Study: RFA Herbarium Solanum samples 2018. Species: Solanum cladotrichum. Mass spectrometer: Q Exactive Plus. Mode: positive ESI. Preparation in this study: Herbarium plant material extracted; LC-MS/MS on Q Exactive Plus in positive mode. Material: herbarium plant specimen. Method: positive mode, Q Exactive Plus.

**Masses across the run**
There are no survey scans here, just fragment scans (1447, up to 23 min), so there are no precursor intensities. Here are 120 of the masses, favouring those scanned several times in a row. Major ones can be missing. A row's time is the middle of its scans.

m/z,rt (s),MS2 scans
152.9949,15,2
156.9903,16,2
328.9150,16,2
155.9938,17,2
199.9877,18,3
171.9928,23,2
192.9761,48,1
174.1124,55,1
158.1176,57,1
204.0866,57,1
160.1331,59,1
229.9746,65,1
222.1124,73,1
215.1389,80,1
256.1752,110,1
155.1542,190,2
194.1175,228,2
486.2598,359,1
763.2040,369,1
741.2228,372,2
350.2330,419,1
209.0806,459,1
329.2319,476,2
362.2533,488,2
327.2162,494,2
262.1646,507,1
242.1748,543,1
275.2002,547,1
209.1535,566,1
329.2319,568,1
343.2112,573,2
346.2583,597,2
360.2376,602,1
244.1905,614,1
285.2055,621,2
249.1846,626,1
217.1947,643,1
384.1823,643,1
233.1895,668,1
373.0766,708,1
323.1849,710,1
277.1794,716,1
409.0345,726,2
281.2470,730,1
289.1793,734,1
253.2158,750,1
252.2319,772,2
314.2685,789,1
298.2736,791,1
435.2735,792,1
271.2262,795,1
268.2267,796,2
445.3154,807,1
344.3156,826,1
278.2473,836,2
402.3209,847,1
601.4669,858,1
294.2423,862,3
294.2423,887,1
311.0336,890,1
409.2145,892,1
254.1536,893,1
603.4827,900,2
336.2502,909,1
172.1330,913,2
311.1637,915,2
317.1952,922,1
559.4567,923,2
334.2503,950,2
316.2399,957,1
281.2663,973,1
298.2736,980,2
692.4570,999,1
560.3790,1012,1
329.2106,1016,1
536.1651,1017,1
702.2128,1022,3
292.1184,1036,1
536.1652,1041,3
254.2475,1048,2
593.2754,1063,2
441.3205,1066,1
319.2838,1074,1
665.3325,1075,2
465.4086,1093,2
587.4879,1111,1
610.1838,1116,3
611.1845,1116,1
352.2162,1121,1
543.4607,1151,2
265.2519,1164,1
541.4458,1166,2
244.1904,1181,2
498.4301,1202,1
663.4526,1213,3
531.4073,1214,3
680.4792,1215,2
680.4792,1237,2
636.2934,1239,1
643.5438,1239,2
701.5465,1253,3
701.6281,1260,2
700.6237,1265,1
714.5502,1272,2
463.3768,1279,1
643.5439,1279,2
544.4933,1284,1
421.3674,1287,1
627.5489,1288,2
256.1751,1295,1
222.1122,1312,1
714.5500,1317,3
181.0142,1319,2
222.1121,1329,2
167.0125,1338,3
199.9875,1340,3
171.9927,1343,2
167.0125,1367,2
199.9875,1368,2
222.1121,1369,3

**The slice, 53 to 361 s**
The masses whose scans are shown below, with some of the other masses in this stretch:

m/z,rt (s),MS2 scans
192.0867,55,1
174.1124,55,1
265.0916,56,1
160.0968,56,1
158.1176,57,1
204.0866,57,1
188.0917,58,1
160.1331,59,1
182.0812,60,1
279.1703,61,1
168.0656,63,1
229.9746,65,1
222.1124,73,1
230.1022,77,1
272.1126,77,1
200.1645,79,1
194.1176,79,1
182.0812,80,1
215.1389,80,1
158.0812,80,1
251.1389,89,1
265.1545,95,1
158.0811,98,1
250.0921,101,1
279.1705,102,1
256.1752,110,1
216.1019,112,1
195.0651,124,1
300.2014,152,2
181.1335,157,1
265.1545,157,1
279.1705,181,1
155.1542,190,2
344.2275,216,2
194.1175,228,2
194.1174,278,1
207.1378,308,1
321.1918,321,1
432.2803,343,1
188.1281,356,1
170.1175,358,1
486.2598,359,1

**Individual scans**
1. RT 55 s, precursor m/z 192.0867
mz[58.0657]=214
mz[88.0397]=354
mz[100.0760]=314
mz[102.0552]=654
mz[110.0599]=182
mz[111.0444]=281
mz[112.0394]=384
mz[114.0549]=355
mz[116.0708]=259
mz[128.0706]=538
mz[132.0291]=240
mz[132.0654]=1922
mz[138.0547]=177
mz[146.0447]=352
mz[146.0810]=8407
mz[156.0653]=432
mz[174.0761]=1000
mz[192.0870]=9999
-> C7H14NO5+; most likely C7H13NO5 as [M+H]+. No structure assigned. (p = 0.95).
Candidates for C7H13NO5 [M+H]+, with the chance of each:
2-(3-hydroxypropylamino)butanedioic acid, O=C(O)CC(NCCCO)C(=O)O: 19%
CC(CO)NC(CC(=O)O)C(=O)O: 8%
other: 73%
Assigned peaks:
88.0397 C3H6NO2+
102.0552 C4H8NO2+ loss of C3H6O3
112.0394 C5H6NO2+
114.0549 C5H8NO2+ loss of C2H6O3
128.0706 C6H10NO2+ loss of CH2O2 + H2O
132.0654 C5H10NO3+ loss of C2H4O2
146.0447 C5H8NO4+ loss of C2H6O
146.0810 C6H12NO3+ loss of CH2O2
156.0653 C7H10NO3+ loss of 2 H2O
174.0761 C7H12NO4+ loss of H2O
192.0870 C7H14NO5+ precursor

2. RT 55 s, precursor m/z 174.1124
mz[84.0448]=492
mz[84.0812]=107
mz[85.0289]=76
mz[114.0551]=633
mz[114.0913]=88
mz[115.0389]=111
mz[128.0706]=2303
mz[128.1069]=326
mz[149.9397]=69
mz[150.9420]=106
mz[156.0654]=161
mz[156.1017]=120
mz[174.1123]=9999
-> C8H16NO3+; most likely C8H15NO3 as [M+H]+. No structure assigned. (p = 0.95).
Candidates for C8H15NO3 [M+H]+, with the chance of each:
1-(3-hydroxypropyl)pyrrolidine-2-carboxylic acid, O=C(O)C1CCCN1CCCO: 35%
1-(1-hydroxypropan-2-yl)pyrrolidine-2-carboxylic acid, CC(CO)N1CCCC1C(=O)O: 4%
other: 61%
Assigned peaks:
84.0448 C4H6NO+ loss of C4H10O2
84.0812 C5H10N+ loss of C3H6O3
114.0551 C5H8NO2+ loss of C3H8O
115.0389 C5H7O3+ loss of C3H9N
128.0706 C6H10NO2+ loss of C2H6O
128.1069 C7H14NO+ loss of CH2O2
156.1017 C8H14NO2+ loss of H2O
174.1123 C8H16NO3+ precursor

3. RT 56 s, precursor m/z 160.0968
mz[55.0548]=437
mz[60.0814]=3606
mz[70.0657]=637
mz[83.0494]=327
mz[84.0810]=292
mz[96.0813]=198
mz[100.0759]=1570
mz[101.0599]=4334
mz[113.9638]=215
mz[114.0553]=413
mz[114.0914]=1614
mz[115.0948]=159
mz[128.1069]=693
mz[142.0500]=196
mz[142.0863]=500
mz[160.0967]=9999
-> C7H14NO3+; most likely C7H13NO3 as [M+H]+. No structure assigned. (p = 0.92).
Assigned peaks:
55.0548 C4H7+
60.0814 C3H10N+
70.0657 C4H8N+ loss of C3H6O3
83.0494 C5H7O+ loss of C2H7NO2
84.0810 C5H10N+ loss of C2H4O3
96.0813 C6H10N+ loss of CH2O2 + H2O
100.0759 C5H10NO+ loss of C2H4O2
101.0599 C5H9O2+ loss of C2H5NO
114.0553 C5H8NO2+ loss of C2H6O
114.0914 C6H12NO+ loss of CH2O2
142.0863 C7H12NO2+ loss of H2O
160.0967 C7H14NO3+ precursor

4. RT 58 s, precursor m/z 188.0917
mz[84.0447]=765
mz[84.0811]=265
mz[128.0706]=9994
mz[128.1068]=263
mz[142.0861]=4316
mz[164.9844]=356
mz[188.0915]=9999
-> C8H14NO4+; most likely C8H13NO4 as [M+H]+. No structure assigned. (p = 0.98).
Candidates for C8H13NO4 [M+H]+, with the chance of each:
1-(2-carboxyethyl)pyrrolidine-2-carboxylic acid, O=C(O)CCN1CCCC1C(=O)O: 50%
other: 50%
Assigned peaks:
84.0447 C4H6NO+
128.0706 C6H10NO2+ loss of C2H4O2
142.0861 C7H12NO2+ loss of CH2O2
188.0915 C8H14NO4+ precursor

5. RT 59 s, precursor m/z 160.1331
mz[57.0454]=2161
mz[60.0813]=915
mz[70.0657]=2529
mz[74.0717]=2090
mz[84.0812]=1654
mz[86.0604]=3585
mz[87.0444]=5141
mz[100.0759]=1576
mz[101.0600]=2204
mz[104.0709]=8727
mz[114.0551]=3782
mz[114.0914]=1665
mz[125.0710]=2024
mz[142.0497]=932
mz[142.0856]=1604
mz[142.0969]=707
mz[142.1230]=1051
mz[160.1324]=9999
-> Composition C8H18NO2+; not identified further. (p = 0.99).
Assigned peaks:
60.0813 C3H10N+
70.0657 C4H8N+ loss of C4H10O2
84.0812 C5H10N+ loss of C3H8O2
86.0604 C4H8NO+ loss of C4H10O
87.0444 C4H7O2+ loss of C4H11N
100.0759 C5H10NO+ loss of C3H8O
101.0600 C5H9O2+ loss of C3H9N
104.0709 C4H10NO2+ loss of C4H8
114.0914 C6H12NO+ loss of C2H6O
142.1230 C8H16NO+ loss of H2O
160.1324 C8H18NO2+ precursor

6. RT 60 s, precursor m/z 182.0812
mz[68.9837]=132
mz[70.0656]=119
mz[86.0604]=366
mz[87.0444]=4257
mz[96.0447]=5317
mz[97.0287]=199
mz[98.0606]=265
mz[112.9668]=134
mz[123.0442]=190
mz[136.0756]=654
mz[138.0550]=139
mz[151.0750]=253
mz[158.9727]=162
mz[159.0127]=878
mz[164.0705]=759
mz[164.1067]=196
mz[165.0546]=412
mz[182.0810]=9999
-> Composition C9H12NO3+; not identified further. (p = 1.00).
Candidates for C9H11NO3 [M+H]+, with the chance of each:
4-(4-oxo-1-pyridinyl)butanoic acid, O=C(O)CCCn1ccc(=O)cc1: 6%
4-(2-oxo-1-pyridinyl)butanoic acid, O=C(O)CCCn1ccccc1=O: 4%
O=C([O-])CCC[n+]1cccc(O)c1 (in silico): 4%
other: 86%
Assigned peaks:
86.0604 C4H8NO+ loss of C5H4O2
87.0444 C4H7O2+ loss of C5H5NO
96.0447 C5H6NO+ loss of C4H6O2
98.0606 C5H8NO+ loss of C4H4O2
136.0756 C8H10NO+ loss of CH2O2
164.0705 C9H10NO2+ loss of H2O
165.0546 C9H9O3+ loss of NH3
182.0810 C9H12NO3+ precursor

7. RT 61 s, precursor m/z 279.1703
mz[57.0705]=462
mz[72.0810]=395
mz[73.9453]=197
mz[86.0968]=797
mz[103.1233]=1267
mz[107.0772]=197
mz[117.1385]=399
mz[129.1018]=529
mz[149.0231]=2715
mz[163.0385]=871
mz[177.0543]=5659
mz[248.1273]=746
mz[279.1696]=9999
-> C15H23N2O3+; most likely C15H22N2O3 as [M+H]+. No structure assigned. (p = 0.91). Likely class: Cinnamic acids and derivatives.
Candidates for C15H22N2O3 [M+H]+, with the chance of each:
Feruloylcadaverine, COc1cc(C=CC(=O)NCCCCCN)ccc1O: 20%
CNCCCCNC(=O)C=Cc1ccc(O)c(OC)c1 (in silico): 10%
other: 70%
Assigned peaks:
57.0705 C4H9+
72.0810 C4H10N+
86.0968 C5H12N+
103.1233 C5H15N2+
117.1385 C6H17N2+
129.1018 C6H13N2O+
149.0231 C8H5O3+
163.0385 C9H7O3+
177.0543 C10H9O3+
248.1273 C14H18NO3+ loss of CH5N
279.1696 C15H23N2O3+ precursor

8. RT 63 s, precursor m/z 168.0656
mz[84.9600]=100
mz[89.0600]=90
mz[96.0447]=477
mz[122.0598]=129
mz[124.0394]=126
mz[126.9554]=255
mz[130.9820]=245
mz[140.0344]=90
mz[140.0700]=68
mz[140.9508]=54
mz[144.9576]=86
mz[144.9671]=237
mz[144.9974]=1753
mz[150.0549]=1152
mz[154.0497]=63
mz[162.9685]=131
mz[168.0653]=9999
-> Tentative composition C8H10NO3+.

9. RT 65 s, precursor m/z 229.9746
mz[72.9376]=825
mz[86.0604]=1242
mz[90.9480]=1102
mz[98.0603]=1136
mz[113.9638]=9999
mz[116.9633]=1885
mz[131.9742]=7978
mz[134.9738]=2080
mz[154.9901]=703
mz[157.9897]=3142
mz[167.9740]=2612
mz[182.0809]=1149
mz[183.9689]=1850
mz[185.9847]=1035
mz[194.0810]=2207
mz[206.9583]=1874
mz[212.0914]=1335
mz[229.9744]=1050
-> Likely inorganic or metal-containing ion. (p = 0.80)

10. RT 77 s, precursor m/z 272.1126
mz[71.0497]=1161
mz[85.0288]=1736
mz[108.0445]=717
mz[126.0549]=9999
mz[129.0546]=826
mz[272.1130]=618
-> Composition C12H18NO6+; not identified further. (p = 1.00).
Assigned peaks:
71.0497 C4H7O+
85.0288 C4H5O2+
108.0445 C6H6NO+
126.0549 C6H8NO2+
129.0546 C6H9O3+
272.1130 C12H18NO6+ precursor

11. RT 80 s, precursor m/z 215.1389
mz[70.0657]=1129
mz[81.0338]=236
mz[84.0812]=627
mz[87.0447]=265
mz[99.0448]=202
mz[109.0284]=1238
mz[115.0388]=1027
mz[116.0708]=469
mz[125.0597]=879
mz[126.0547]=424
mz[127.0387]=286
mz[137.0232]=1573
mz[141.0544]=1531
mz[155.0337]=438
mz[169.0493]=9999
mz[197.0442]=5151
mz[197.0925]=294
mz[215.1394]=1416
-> Low-mass fragments fit 141.0544 C7H9O3+, 125.0597 C7H9O2+, 115.0388 C5H7O3+, 84.0812 C5H10N+. No confident formula. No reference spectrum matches.

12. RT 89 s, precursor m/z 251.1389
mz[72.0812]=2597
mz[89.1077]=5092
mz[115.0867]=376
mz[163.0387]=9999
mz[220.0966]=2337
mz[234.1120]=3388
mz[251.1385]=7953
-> Best structure, with high confidence: Caffeoyl putrescin, NCCCCNC(=O)C=Cc1ccc(O)c(O)c1 (C13H18N2O3, [M+H]+). (p = 0.98). Likely class: Cinnamic acids and derivatives.
Candidates for C13H18N2O3 [M+H]+, with the chance of each:
Caffeoyl putrescin, NCCCCNC(=O)C=Cc1ccc(O)c(O)c1: 98%
other: 2%
Assigned peaks:
72.0812 C4H10N+ from *CCCCN
89.1077 C4H13N2+ from *NCCCCN
163.0387 C9H7O3+ caffeoyl acylium
220.0966 C12H14NO3+ loss of CH5N
234.1120 C13H16NO3+ loss of NH3
251.1385 C13H19N2O3+ precursor

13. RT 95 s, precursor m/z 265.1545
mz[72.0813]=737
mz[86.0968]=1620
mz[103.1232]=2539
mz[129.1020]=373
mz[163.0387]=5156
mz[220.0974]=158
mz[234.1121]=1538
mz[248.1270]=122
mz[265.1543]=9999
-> C14H21N2O3+; most likely C14H20N2O3 as [M+H]+. No structure assigned. (p = 0.96).
Candidates for C14H20N2O3 [M+H]+, with the chance of each:
CNCCCCNC(=O)C=Cc1ccc(O)c(O)c1 (in silico): 11%
N-(5-aminopentyl)-3-(3,4-dihydroxyphenyl)prop-2-enamide, NCCCCCNC(=O)C=Cc1ccc(O)c(O)c1 (in silico): 9%
other: 80%
Assigned peaks:
72.0813 C4H10N+
86.0968 C5H12N+
103.1232 C5H15N2+
129.1020 C6H13N2O+
163.0387 C9H7O3+
234.1121 C13H16NO3+ loss of CH5N
265.1543 C14H21N2O3+ precursor

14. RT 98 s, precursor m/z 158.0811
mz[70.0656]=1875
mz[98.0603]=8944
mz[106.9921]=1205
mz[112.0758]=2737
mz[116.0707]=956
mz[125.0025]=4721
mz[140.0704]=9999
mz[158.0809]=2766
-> C7H12NO3+; most likely C7H11NO3 as [M+H]+. No structure assigned. (p = 0.93).
Assigned peaks:
70.0656 C4H8N+ loss of C3H4O3
98.0603 C5H8NO+ loss of C2H4O2
112.0758 C6H10NO+ loss of CH2O2
116.0707 C5H10NO2+ loss of C2H2O
140.0704 C7H10NO2+ loss of H2O
158.0809 C7H12NO3+ precursor

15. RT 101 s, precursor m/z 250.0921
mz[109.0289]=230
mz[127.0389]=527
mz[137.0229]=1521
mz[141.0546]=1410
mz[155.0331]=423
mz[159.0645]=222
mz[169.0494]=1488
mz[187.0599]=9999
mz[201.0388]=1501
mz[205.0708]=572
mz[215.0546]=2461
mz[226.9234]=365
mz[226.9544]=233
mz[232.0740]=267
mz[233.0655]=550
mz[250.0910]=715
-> C9H16NO7+; most likely C9H12O7 as [M+NH4]+. No structure assigned. (p = 0.97).
Assigned peaks:
127.0389 C6H7O3+
137.0229 C7H5O3+
141.0546 C7H9O3+
155.0331 C7H7O4+
169.0494 C8H9O4+
187.0599 C8H11O5+ loss of CH5NO2
201.0388 C8H9O6+
205.0708 C8H13O6+ loss of CH3NO
215.0546 C9H11O6+ loss of H2O + NH3
233.0655 C9H13O7+ loss of NH3
250.0910 C9H16NO7+ precursor

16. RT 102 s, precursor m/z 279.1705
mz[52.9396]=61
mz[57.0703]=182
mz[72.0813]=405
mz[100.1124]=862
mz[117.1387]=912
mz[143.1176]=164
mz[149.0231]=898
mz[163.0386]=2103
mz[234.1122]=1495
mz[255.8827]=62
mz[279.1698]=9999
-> Neutral losses: C2H7N to 234.1122. Formula candidates: C15H23N2O3+ 0.56. Top candidate: [M+H]+ of C15H22N2O3. Assuming C15H23N2O3+: assigned product ions: 234.1122 C13H16NO3+, 163.0386 C9H7O3+, 149.0231 C8H5O3+, 143.1176 C7H15N2O+, 117.1387 C6H17N2+, 100.1124 C6H14N+, 72.0813 C4H10N+, 57.0703 C4H9+. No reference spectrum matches.

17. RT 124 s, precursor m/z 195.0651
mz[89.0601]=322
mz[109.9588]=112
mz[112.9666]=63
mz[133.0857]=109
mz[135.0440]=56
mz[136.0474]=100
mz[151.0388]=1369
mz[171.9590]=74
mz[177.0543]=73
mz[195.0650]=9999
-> C10H11O4+; most likely C10H10O4 as [M+H]+. No structure assigned. (p = 0.79).
Assigned peaks:
135.0440 C8H7O2+ loss of C2H4O2
151.0388 C8H7O3+ loss of C2H4O
177.0543 C10H9O3+ loss of H2O
195.0650 C10H11O4+ precursor

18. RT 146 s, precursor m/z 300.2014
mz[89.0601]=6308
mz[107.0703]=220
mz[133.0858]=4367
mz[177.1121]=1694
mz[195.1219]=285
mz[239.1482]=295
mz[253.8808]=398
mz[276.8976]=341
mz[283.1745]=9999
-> Best structure, with high confidence: Hexaethylene glycol, OCCOCCOCCOCCOCCOCCO (C12H26O7, [M+NH4]+). (p = 0.94).
Candidates for C12H26O7 [M+NH4]+, with the chance of each:
Hexaethylene glycol, OCCOCCOCCOCCOCCOCCO: 94%
other: 6%
Assigned peaks:
89.0601 C4H9O2+ from *CCOCCO
133.0858 C6H13O3+ from *CCOCCOCCO
283.1745 C12H27O7+ loss of NH3

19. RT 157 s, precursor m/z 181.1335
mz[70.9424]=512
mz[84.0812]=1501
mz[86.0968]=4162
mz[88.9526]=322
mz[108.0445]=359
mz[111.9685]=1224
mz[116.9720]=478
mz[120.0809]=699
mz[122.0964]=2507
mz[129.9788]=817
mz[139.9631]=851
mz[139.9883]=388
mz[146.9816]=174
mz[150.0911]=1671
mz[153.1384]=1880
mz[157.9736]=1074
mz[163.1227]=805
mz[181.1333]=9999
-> C10H17N2O+; most likely C10H16N2O as [M+H]+. No structure assigned. (p = 0.78).
Assigned peaks:
84.0812 C5H10N+ loss of C5H7NO
86.0968 C5H12N+ loss of C5H5NO
108.0445 C6H6NO+ loss of C4H11N
120.0809 C8H10N+ loss of C2H7NO
122.0964 C8H12N+ loss of C2H5NO
150.0911 C9H12NO+ loss of CH5N
153.1384 C9H17N2+ loss of CO
163.1227 C10H15N2+ loss of H2O
181.1333 C10H17N2O+ precursor

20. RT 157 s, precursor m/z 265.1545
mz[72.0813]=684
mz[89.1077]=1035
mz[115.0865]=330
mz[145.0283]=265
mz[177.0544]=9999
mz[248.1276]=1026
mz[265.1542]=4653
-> [M+H]+, C14H20N2O3, COc1cc(C=CC(=O)NCCCCN)ccc1O, Feruloylputrescine [level 2].
Assigned peaks:
72.0813 C4H10N+ from *CCCCN
89.1077 C4H13N2+ from *NCCCCN
115.0865 C5H11N2O+ from *C(=O)NCCCCN
145.0283 C9H5O2+
177.0544 C10H9O3+ feruloyl acylium
248.1276 C14H18NO3+ loss of NH3
265.1542 C14H21N2O3+ precursor

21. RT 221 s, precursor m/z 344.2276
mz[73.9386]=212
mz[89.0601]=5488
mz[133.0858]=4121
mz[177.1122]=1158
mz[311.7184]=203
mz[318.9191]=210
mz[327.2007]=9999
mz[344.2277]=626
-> Best structure, with high confidence: heptaethylene glycol, OCCOCCOCCOCCOCCOCCOCCO (C14H30O8, [M+NH4]+). (p = 0.93).
Candidates for C14H30O8 [M+NH4]+, with the chance of each:
heptaethylene glycol, OCCOCCOCCOCCOCCOCCOCCO: 93%
other: 7%
Assigned peaks:
89.0601 C4H9O2+ from *CCOCCO
133.0858 C6H13O3+ from *CCOCCOCCO
177.1122 C8H17O4+ from *CCOCCOCCOCCO
327.2007 C14H31O8+ loss of NH3
344.2277 C14H34NO8+ precursor

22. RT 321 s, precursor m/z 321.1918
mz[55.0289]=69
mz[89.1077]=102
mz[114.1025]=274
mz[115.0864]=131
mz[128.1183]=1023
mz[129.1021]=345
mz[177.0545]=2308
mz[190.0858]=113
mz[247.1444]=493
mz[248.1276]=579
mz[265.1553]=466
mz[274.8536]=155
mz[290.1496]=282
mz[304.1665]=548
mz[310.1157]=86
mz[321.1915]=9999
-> C16H25N4O3+; most likely C16H24N4O3 as [M+H]+. No structure assigned. (p = 0.92).
Candidates for C16H24N4O3 [M+H]+, with the chance of each:
CN=C(N)NCCCCNC(=O)C=Cc1ccc(O)c(OC)c1 (in silico): 20%
other: 80%
Assigned peaks:
89.1077 C4H13N2+
114.1025 C5H12N3+
115.0864 C5H11N2O+
128.1183 C6H14N3+
129.1021 C6H13N2O+
177.0545 C10H9O3+
190.0858 C11H12NO2+
247.1444 C14H19N2O2+ loss of C2H6N2O
248.1276 C14H18NO3+ loss of C2H7N3
265.1553 C14H21N2O3+ loss of C2H4N2
290.1496 C15H20N3O3+ loss of CH5N
321.1915 C16H25N4O3+ precursor

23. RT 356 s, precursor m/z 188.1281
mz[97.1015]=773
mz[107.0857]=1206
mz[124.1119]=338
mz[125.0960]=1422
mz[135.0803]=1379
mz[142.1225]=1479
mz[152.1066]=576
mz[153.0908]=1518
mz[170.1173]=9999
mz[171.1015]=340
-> Tentatively 9-amino-9-oxononanoic acid, NC(=O)CCCCCCCC(=O)O (C9H17NO3, [M+H]+). (p = 0.52). Likely class: Fatty Acyls.
Candidates for C9H17NO3 [M+H]+, with the chance of each:
9-amino-9-oxononanoic acid, NC(=O)CCCCCCCC(=O)O: 52%
8-amino-7-oxononanoic acid, CC(N)C(=O)CCCCCC(=O)O: 7%
8-amino-2-methyl-8-oxooctanoic acid, CC(CCCCCC(N)=O)C(=O)O: 5%
other: 36%
Assigned peaks:
97.1015 C7H13+ loss of C2H5NO3
107.0857 C8H11+
125.0960 C8H13O+ loss of CH5NO2
135.0803 C9H11O+ loss of 2 H2O + NH3
142.1225 C8H16NO+ loss of CH2O2
152.1066 C9H14NO+ loss of 2 H2O
153.0908 C9H13O2+ loss of H2O + NH3
170.1173 C9H16NO2+ loss of H2O

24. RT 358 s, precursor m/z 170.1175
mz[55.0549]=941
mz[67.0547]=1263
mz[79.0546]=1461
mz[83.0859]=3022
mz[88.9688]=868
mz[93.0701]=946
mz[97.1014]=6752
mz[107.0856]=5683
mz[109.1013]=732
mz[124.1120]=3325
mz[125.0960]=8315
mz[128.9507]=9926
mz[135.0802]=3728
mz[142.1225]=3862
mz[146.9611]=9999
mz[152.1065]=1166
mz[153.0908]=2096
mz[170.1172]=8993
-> Appears at about the same time as scan 23, and the two masses fit one molecule, C9H17NO3, as [M+H]+ there and [M+H-H2O]+ here. That would make the ion C9H16NO2+.
Assigned peaks:
55.0549 C4H7+
67.0547 C5H7+
79.0546 C6H7+ loss of C3H9NO2
83.0859 C6H11+ loss of C3H5NO2
93.0701 C7H9+ loss of C2H7NO2
97.1014 C7H13+ loss of C2H3NO2
107.0856 C8H11+ loss of CH5NO2
109.1013 C8H13+ loss of CH3NO2
124.1120 C8H14N+ loss of CH2O2
125.0960 C8H13O+ loss of CH3NO
135.0802 C9H11O+ loss of H2O + NH3
142.1225 C8H16NO+ loss of CO
152.1065 C9H14NO+ loss of H2O
153.0908 C9H13O2+ loss of NH3
170.1172 C9H16NO2+ precursor

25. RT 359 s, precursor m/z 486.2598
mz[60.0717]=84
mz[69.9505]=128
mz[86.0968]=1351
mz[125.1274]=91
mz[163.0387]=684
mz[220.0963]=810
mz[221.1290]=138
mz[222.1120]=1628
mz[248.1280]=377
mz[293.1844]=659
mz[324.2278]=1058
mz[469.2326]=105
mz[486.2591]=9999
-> C26H36N3O6+; most likely C26H35N3O6 as [M+H]+. No structure assigned. (p = 0.95).
Candidates for C26H35N3O6 [M+H]+, with the chance of each:
CNCCCCN(CCCNC(=O)CCc1ccc(O)c(O)c1)C(=O)C=Cc1ccc(O)c(O)c1 (in silico): 10%
O=C(C=Cc1ccc(O)c(O)c1)NCCCNCCCCCNC(=O)CCc1ccc(O)c(O)c1 (in silico): 5%
CN(CCCCNCCCNC(=O)CCc1ccc(O)c(O)c1)C(=O)C=Cc1ccc(O)c(O)c1 (in silico): 4%
other: 81%
Assigned peaks:
86.0968 C5H12N+
163.0387 C9H7O3+
220.0963 C12H14NO3+
221.1290 C12H17N2O2+
222.1120 C12H16NO3+
248.1280 C14H18NO3+
324.2278 C17H30N3O3+
469.2326 C26H33N2O6+ loss of NH3
486.2591 C26H36N3O6+ precursor

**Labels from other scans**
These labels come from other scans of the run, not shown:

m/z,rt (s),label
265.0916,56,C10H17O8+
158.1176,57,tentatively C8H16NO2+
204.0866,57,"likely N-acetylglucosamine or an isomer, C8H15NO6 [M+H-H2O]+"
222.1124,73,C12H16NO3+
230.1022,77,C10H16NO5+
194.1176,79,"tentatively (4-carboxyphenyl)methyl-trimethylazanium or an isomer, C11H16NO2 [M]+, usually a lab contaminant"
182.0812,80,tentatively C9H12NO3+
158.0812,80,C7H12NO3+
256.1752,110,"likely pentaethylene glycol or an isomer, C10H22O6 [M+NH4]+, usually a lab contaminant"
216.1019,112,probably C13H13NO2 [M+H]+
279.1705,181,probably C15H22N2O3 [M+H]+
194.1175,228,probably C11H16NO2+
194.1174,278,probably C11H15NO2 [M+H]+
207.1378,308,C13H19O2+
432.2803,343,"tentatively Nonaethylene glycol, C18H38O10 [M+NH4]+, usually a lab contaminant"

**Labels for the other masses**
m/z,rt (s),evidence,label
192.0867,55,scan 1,probably C7H13NO5 [M+H]+
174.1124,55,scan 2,probably C8H15NO3 [M+H]+
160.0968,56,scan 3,probably C7H13NO3 [M+H]+
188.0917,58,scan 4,probably C8H13NO4 [M+H]+
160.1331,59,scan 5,C8H18NO2+
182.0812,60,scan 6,C9H12NO3+
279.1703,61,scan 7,probably C15H22N2O3 [M+H]+
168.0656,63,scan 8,tentatively C8H10NO3+
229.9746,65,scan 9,probably an inorganic or metal-containing ion
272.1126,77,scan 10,C12H18NO6+
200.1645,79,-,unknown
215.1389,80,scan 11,unknown
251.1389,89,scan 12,"Caffeoyl putrescin, C13H18N2O3 [M+H]+"
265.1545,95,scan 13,probably C14H20N2O3 [M+H]+
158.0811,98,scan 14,probably C7H11NO3 [M+H]+
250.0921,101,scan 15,probably C9H12O7 [M+NH4]+
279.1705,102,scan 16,unknown
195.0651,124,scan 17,probably C10H10O4 [M+H]+
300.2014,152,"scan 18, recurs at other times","Hexaethylene glycol, C12H26O7 [M+NH4]+, usually a lab contaminant (perhaps background, or a peak's tail)"
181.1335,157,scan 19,probably C10H16N2O [M+H]+
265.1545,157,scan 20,"putatively Feruloylputrescine, C14H20N2O3 [M+H]+"
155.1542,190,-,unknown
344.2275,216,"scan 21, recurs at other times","heptaethylene glycol, C14H30O8 [M+NH4]+, usually a lab contaminant (perhaps background, or a peak's tail)"
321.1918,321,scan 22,probably C16H24N4O3 [M+H]+
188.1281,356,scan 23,"tentatively 9-amino-9-oxononanoic acid, C9H17NO3 [M+H]+"
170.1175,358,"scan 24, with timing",probably [M+H-H2O]+ of the molecule that gives 188.1281 (tentatively 9-amino-9-oxononanoic acid)
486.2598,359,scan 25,probably C26H35N3O6 [M+H]+

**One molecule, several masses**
- At 356 s, 2 masses probably come from one molecule, tentatively 9-amino-9-oxononanoic acid (C9H17NO3): 188.1281 [M+H]+ and 170.1175 [M+H-H2O]+.